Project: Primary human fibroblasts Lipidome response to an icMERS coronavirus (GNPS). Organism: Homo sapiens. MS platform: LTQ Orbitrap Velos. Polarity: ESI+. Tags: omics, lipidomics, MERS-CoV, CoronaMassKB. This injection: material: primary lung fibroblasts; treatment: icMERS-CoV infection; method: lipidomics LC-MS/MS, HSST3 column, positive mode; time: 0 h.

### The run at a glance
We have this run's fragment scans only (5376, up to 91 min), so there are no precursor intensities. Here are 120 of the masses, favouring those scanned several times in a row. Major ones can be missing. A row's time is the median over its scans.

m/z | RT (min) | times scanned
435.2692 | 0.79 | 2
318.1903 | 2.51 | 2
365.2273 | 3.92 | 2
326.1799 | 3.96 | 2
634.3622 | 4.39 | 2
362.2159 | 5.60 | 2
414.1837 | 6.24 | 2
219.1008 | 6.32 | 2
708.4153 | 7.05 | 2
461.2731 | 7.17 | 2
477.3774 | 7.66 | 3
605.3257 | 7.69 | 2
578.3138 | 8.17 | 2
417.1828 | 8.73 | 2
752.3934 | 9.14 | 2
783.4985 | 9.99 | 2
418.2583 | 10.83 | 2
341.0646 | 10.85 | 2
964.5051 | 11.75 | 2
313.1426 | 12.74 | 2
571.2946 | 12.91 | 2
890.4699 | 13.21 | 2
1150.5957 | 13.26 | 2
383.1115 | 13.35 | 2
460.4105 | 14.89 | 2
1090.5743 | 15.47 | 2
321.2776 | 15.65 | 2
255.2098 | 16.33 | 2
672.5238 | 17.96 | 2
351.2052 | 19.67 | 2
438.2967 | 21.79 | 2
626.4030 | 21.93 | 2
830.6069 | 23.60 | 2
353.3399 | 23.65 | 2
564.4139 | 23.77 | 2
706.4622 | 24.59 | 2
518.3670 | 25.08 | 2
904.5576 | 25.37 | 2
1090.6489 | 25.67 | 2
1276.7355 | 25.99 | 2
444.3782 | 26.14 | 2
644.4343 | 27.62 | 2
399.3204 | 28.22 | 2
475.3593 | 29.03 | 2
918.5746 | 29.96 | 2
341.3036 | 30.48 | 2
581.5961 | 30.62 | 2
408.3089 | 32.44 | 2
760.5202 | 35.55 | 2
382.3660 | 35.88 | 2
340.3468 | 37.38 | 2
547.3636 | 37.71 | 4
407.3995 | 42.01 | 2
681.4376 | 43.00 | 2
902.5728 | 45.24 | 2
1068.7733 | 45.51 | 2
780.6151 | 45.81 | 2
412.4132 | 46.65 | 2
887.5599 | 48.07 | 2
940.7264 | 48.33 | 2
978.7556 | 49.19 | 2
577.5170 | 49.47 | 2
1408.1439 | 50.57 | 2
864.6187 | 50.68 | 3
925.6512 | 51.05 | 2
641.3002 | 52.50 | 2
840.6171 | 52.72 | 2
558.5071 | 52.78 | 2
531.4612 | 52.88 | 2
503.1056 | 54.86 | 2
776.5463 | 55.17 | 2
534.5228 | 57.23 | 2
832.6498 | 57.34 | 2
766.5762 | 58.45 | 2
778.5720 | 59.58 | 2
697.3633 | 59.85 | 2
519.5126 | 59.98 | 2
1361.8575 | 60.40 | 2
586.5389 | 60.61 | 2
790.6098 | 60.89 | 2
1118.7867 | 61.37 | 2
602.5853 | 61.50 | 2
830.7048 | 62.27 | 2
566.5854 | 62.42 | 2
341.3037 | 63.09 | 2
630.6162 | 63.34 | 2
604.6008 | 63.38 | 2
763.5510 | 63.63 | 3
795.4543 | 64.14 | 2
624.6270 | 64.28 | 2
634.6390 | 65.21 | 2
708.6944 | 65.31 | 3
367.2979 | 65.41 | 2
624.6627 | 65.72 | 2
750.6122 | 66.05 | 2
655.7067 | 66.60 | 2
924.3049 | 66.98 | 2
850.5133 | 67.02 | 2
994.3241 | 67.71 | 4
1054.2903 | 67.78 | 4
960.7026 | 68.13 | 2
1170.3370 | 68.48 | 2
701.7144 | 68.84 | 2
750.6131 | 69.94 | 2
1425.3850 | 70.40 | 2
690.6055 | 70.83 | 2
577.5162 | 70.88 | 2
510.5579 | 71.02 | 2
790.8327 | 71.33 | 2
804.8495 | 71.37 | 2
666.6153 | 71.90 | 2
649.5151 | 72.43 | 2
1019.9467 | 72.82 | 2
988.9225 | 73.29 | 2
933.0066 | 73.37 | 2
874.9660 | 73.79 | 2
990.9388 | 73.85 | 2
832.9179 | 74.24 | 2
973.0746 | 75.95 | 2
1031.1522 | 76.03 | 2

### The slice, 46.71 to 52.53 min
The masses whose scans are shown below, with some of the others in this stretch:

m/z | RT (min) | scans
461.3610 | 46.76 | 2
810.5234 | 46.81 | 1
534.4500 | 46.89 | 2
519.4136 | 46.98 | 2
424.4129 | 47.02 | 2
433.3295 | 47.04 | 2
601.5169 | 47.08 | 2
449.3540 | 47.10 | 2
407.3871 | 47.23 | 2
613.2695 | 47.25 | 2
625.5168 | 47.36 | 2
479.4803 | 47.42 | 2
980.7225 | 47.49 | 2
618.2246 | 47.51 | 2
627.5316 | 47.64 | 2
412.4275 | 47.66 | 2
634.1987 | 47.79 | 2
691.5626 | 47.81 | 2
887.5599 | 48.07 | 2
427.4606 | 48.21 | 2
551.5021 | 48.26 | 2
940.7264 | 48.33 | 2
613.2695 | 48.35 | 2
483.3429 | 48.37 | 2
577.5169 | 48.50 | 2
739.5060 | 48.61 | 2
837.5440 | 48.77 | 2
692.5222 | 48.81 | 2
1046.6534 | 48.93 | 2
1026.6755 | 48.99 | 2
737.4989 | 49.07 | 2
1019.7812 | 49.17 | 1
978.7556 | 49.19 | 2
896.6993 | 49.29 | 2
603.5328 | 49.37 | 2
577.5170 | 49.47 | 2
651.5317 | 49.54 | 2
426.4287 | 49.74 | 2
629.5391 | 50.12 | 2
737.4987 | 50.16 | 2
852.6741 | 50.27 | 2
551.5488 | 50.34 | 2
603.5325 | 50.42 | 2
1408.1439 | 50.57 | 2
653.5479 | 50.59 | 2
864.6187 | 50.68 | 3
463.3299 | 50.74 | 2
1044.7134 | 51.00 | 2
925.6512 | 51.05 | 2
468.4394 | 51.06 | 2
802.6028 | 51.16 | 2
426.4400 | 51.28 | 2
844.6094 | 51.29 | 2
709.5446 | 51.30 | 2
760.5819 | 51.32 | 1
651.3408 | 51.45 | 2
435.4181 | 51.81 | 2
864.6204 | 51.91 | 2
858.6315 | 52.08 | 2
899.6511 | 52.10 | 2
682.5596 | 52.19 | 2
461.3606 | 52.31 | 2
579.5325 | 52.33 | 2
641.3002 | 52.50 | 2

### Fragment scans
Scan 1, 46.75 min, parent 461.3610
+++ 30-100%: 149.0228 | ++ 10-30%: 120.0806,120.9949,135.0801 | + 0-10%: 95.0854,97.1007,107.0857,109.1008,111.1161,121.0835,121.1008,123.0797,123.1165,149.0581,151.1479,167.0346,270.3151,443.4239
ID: Low-mass fragments fit 151.1479 C11H19+, 135.0801 C9H11O+, 123.1165 C9H15+, 121.1008 C9H13+, 120.0806 C8H10N+, 109.1008 C8H13+, 97.1007 C7H13+, 95.0854 C7H11+. Formula: undetermined. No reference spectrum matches.

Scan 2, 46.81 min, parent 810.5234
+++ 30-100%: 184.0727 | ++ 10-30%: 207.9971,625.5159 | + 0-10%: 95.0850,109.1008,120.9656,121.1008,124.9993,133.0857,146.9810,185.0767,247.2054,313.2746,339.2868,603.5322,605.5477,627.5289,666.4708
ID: Likely formula C44H76NO10P ([M+H]+, ion C44H77NO10P+). Confidence 0.90. Class: Glycerophospholipids.
Peaks:
- m/z 184.0727 C5H15NO4P+

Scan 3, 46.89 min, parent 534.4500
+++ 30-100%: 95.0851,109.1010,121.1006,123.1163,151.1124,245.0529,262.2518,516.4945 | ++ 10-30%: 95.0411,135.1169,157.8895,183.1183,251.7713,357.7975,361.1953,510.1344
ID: Low-mass fragments fit 135.1169 C10H15+, 123.1163 C9H15+, 121.1006 C9H13+, 109.1010 C8H13+, 95.0851 C7H11+. Formula: undetermined. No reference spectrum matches.

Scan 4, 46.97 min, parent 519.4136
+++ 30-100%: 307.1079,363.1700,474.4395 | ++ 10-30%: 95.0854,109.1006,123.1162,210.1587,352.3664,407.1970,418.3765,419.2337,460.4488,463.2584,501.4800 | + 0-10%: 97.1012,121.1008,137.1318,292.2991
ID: Low-mass fragments fit 137.1318 C10H17+, 123.1162 C9H15+, 121.1008 C9H13+, 109.1006 C8H13+, 97.1012 C7H13+, 95.0854 C7H11+. Formula: undetermined. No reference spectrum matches.

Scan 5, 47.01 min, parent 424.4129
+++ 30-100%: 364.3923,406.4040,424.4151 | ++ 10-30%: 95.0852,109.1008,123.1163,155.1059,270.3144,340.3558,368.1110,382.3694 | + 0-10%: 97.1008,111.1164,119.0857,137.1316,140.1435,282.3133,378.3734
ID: Tentative composition C27H54NO2+. This ion alone may not settle the call. Confidence 0.79.
Peaks:
- m/z 424.4151 C27H54NO2+ precursor
- m/z 406.4040 C27H52NO+
- m/z 378.3734 C25H48NO+
- m/z 364.3923 C25H50N+
- m/z 340.3558 C22H46NO+
- m/z 270.3144 C18H40N+
- m/z 155.1059 C9H15O2+
- m/z 137.1316 C10H17+
- m/z 123.1163 C9H15+
- m/z 119.0857 C9H11+
- m/z 111.1164 C8H15+
- m/z 109.1008 C8H13+
- m/z 97.1008 C7H13+
- m/z 95.0852 C7H11+

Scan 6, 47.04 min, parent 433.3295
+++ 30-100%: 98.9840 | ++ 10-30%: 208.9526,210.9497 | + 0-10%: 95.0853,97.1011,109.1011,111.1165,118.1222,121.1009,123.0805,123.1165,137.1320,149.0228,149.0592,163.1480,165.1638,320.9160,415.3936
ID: Tentative composition C27H45O4+. This scan alone may not settle the call. Some main peaks are unassigned, so the spectrum may be mixed.

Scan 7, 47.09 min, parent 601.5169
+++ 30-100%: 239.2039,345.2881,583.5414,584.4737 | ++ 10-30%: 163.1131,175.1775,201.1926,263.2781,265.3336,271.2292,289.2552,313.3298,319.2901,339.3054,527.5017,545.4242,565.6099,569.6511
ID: Tentative composition C39H69O4+.

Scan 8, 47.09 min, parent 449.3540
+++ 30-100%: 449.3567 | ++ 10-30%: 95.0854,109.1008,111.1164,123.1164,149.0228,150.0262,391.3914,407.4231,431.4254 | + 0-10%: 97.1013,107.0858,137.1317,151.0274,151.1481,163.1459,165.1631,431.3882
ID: Low-mass fragments fit 165.1631 C12H21+, 151.1481 C11H19+, 137.1317 C10H17+, 123.1164 C9H15+, 111.1164 C8H15+, 109.1008 C8H13+, 107.0858 C8H11+, 97.1013 C7H13+, 95.0854 C7H11+. Formula: undetermined. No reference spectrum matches.

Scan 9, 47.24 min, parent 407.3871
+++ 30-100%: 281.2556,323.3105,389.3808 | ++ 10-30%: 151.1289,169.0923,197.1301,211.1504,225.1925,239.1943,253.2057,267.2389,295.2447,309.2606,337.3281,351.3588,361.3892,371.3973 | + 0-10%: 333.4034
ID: Ion formula C27H51O2+; adduct and structure open. This scan alone may not settle the call. Some main peaks are unassigned, so the spectrum may be mixed.

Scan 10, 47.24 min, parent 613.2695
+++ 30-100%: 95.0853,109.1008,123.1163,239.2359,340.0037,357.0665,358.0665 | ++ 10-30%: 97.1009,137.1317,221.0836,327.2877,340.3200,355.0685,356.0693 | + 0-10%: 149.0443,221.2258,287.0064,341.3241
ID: Low-mass fragments fit 149.0443 C5H9O5+, 137.1317 C10H17+, 123.1163 C9H15+, 109.1008 C8H13+, 97.1009 C7H13+, 95.0853 C7H11+. Formula: undetermined. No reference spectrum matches.

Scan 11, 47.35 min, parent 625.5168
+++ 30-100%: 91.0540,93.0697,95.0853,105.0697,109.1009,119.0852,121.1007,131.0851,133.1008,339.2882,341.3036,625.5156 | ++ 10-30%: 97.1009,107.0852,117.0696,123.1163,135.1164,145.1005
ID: Likely formula C41H70O5 ([M+H-H2O]+, ion C41H69O4+). Confidence 0.95. Class: Glycerolipids.
Peaks:
- m/z 625.5156 C41H69O4+ precursor
- m/z 341.3036 C21H41O3+
- m/z 339.2882 C21H39O3+
- m/z 145.1005 C11H13+
- m/z 135.1164 C10H15+
- m/z 133.1008 C10H13+
- m/z 131.0851 C10H11+
- m/z 123.1163 C9H15+
- m/z 121.1007 C9H13+
- m/z 119.0852 C9H11+
- m/z 117.0696 C9H9+
- m/z 109.1009 C8H13+
- m/z 107.0852 C8H11+
- m/z 105.0697 C8H9+
- m/z 97.1009 C7H13+
- m/z 95.0853 C7H11+
- m/z 93.0697 C7H9+
- m/z 91.0540 C7H7+

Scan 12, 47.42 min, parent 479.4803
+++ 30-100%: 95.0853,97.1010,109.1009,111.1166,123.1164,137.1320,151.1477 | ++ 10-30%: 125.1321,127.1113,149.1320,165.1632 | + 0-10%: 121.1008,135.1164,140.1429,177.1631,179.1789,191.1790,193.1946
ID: Tentative composition C32H63O2+. This scan alone may not settle the call. Confidence 0.86.
Peaks:
- m/z 193.1946 C14H25+
- m/z 191.1790 C14H23+
- m/z 179.1789 C13H23+
- m/z 177.1631 C13H21+
- m/z 165.1632 C12H21+
- m/z 151.1477 C11H19+
- m/z 149.1320 C11H17+
- m/z 137.1320 C10H17+
- m/z 135.1164 C10H15+
- m/z 127.1113 C8H15O+
- m/z 125.1321 C9H17+
- m/z 123.1164 C9H15+
- m/z 121.1008 C9H13+
- m/z 111.1166 C8H15+
- m/z 109.1009 C8H13+
- m/z 97.1010 C7H13+
- m/z 95.0853 C7H11+

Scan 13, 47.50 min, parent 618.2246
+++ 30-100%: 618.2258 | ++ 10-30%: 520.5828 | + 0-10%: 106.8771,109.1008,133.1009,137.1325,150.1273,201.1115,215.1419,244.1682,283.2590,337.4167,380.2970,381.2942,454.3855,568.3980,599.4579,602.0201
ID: Low-mass fragments fit 150.1273 C10H16N+, 137.1325 C10H17+, 133.1009 C10H13+, 109.1008 C8H13+. Formula: undetermined. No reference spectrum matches.

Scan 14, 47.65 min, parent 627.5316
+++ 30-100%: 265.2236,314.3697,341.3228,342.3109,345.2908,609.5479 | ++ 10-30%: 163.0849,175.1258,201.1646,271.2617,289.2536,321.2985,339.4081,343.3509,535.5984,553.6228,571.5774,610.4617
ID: Tentative composition C41H71O4+. Some main peaks are unassigned, so the spectrum may be mixed.

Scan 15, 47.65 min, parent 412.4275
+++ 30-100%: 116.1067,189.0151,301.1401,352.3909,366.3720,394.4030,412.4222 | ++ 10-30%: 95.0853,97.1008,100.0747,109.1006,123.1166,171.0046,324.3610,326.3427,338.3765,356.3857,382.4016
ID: Low-mass fragments fit 123.1166 C9H15+, 116.1067 C6H14NO+, 109.1006 C8H13+, 97.1008 C7H13+, 95.0853 C7H11+. Formula: undetermined. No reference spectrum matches.

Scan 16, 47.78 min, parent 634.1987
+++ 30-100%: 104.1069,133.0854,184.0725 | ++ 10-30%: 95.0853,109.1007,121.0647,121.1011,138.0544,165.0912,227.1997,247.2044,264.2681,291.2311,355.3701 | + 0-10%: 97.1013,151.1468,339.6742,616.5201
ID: Low-mass fragments fit 165.0912 C10H13O2+, 138.0544 C7H8NO2+, 133.0854 C6H13O3+, 121.1011 C9H13+, 121.0647 C8H9O+, 109.1007 C8H13+, 104.1069 C5H14NO+, 97.1013 C7H13+, 95.0853 C7H11+. Formula: undetermined. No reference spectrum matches.

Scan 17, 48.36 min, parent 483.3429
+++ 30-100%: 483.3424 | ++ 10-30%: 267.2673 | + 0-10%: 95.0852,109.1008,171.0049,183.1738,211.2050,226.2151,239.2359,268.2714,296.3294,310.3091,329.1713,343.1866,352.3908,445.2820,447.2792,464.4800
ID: Tentative composition C29H48NaO4+. Confidence 0.62.
Candidates for C29H48O4 [M+Na]+, with the chance of each:
- 7% Lexacalcitol, C=C1C(=CC=C2CCCC3(C)C2CCC3C(C)OCCCC(O)(CC)CC)CC(O)CC1O
- 4% 1-O-decyl 2-O-undecyl benzene-1,2-dicarboxylate, CCCCCCCCCCCOC(=O)c1ccccc1C(=O)OCCCCCCCCCC
- 89% other
Peaks:
- m/z 483.3424 C29H48NaO4+ precursor
- m/z 343.1866 C19H28NaO4+
- m/z 329.1713 C18H26NaO4+
- m/z 267.2673 C18H35O+
- m/z 239.2359 C16H31O+
- m/z 211.2050 C14H27O+
- m/z 183.1738 C12H23O+
- m/z 109.1008 C8H13+
- m/z 95.0852 C7H11+

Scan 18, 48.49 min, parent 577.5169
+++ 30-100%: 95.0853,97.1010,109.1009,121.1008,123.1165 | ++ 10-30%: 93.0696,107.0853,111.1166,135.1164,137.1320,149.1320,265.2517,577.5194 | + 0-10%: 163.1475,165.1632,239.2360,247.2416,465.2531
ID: Ion formula C37H69O4+; adduct and structure open. Confidence 1.00. Class: Glycerolipids.
Peaks:
- m/z 577.5194 C37H69O4+ precursor
- m/z 265.2517 C18H33O+
- m/z 247.2416 C18H31+
- m/z 239.2360 C16H31O+
- m/z 165.1632 C12H21+
- m/z 163.1475 C12H19+
- m/z 149.1320 C11H17+
- m/z 137.1320 C10H17+
- m/z 135.1164 C10H15+
- m/z 123.1165 C9H15+
- m/z 121.1008 C9H13+
- m/z 111.1166 C8H15+
- m/z 109.1009 C8H13+
- m/z 107.0853 C8H11+
- m/z 97.1010 C7H13+
- m/z 95.0853 C7H11+
- m/z 93.0696 C7H9+

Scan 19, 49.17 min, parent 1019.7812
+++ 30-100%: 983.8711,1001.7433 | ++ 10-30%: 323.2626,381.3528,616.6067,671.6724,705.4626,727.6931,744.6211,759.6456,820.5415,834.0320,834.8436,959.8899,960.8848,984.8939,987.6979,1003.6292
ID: Tentative composition C59H107N2O11+. This ion alone may not settle the call.

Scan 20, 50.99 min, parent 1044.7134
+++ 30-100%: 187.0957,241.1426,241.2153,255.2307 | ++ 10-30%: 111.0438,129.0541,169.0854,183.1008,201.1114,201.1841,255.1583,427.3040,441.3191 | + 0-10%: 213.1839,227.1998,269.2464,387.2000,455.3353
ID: Low-mass fragments fit 129.0541 C6H9O3+, 111.0438 C6H7O2+. Formula: undetermined. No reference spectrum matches.

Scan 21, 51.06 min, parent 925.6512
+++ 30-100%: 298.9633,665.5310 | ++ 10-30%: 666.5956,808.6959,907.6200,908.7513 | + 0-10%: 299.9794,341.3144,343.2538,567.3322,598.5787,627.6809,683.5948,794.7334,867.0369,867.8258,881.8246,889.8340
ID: Tentative composition C60H85N4O4+. This ion alone may not settle the call.

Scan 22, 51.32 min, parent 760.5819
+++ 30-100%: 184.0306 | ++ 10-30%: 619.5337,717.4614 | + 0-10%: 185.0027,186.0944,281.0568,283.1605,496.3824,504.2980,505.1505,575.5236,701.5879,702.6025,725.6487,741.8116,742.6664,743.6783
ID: Tentative composition C42H83NO8P+. This scan alone may not settle the call. Confidence 0.87.

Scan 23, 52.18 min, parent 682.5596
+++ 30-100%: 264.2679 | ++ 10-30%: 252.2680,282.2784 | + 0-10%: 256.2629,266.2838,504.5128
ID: A weak lead: HexCer 34:1;O2, C40H77NO8, [M+H-H2O]+. Confidence 0.50.
Peaks:
- m/z 282.2784 C18H36NO+
- m/z 264.2679 C18H34N+
- m/z 252.2680 C17H34N+

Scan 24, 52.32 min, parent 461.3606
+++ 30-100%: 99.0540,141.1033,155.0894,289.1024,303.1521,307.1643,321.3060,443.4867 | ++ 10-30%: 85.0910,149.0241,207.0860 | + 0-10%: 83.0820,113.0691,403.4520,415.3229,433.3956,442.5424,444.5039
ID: Ion formula C29H49O4+; adduct and structure open. This scan alone may not settle the call. Some main peaks are unassigned, so the spectrum may be mixed.

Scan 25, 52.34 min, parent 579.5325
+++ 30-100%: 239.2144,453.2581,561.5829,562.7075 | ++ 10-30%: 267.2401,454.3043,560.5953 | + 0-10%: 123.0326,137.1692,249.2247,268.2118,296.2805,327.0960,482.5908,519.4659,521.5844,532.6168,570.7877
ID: Ion formula C37H71O4+; adduct and structure open. This scan alone may not settle the call.

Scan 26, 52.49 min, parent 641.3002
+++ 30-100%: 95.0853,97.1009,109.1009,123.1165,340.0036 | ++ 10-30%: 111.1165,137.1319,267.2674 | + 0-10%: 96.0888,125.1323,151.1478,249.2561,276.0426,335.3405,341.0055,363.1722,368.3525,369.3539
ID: Low-mass fragments fit 151.1478 C11H19+, 137.1319 C10H17+, 123.1165 C9H15+, 111.1165 C8H15+, 109.1009 C8H13+, 97.1009 C7H13+, 95.0853 C7H11+. Formula: undetermined. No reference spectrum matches.

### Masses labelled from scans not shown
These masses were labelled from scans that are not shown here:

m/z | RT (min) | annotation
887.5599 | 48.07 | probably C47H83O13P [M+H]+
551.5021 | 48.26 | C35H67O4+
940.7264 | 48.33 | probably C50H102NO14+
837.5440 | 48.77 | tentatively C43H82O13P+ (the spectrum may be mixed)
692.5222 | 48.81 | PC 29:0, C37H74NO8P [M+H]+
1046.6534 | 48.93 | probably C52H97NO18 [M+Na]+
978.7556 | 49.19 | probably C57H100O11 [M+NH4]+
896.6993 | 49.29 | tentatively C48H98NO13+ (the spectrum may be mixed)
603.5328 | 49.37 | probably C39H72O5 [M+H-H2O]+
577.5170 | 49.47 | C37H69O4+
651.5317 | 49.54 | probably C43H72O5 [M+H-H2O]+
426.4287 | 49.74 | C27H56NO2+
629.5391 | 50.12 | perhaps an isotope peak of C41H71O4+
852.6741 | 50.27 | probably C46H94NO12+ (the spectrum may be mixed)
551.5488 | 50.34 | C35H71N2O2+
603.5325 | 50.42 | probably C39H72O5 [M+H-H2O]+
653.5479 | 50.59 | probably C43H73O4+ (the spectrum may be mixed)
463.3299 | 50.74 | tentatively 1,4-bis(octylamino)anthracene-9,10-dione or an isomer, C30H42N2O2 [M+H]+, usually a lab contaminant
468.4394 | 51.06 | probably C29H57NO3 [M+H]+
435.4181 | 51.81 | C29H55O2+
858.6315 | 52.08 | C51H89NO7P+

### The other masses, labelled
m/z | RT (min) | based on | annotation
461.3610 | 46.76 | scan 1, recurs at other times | unassigned (perhaps background, or a peak's tail)
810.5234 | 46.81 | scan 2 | probably C44H76NO10P [M+H]+
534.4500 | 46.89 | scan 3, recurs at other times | unassigned (perhaps background, or a peak's tail)
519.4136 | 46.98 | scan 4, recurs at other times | unassigned (perhaps background, or a peak's tail)
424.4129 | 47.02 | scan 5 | tentatively C27H54NO2+
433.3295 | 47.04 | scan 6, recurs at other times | tentatively C27H45O4+ (the spectrum may be mixed) (perhaps background, or a peak's tail)
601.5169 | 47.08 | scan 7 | tentatively C39H69O4+
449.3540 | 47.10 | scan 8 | unassigned
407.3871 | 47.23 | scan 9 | probably C27H51O2+ (the spectrum may be mixed)
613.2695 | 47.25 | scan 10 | unassigned
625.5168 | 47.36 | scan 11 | probably C41H70O5 [M+H-H2O]+
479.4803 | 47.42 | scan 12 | tentatively C32H63O2+
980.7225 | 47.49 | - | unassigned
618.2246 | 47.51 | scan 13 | unassigned
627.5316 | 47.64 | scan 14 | tentatively C41H71O4+ (the spectrum may be mixed)
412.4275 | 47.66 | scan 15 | unassigned
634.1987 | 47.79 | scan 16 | unassigned
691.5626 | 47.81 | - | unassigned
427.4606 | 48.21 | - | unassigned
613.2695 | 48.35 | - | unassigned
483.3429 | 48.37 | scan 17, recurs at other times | tentatively C29H48NaO4+ (perhaps background, or a peak's tail)
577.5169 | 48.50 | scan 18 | C37H69O4+
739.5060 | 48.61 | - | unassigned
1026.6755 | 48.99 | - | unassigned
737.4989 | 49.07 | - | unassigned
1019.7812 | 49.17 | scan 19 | tentatively C59H107N2O11+
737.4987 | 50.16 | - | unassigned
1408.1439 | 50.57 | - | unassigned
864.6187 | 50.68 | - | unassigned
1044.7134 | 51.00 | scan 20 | unassigned
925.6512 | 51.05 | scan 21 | tentatively C60H85N4O4+
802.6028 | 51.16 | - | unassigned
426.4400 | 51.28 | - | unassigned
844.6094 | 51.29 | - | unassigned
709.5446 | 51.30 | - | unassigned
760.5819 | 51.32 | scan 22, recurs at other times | tentatively C42H83NO8P+ (perhaps background, or a peak's tail)
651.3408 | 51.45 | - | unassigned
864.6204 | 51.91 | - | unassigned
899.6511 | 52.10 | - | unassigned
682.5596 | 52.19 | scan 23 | tentatively HexCer 34:1;O2, C40H77NO8 [M+H-H2O]+
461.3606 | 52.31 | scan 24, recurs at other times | probably C29H49O4+ (the spectrum may be mixed) (perhaps background, or a peak's tail)
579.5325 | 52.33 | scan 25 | probably C37H71O4+
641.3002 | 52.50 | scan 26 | unassigned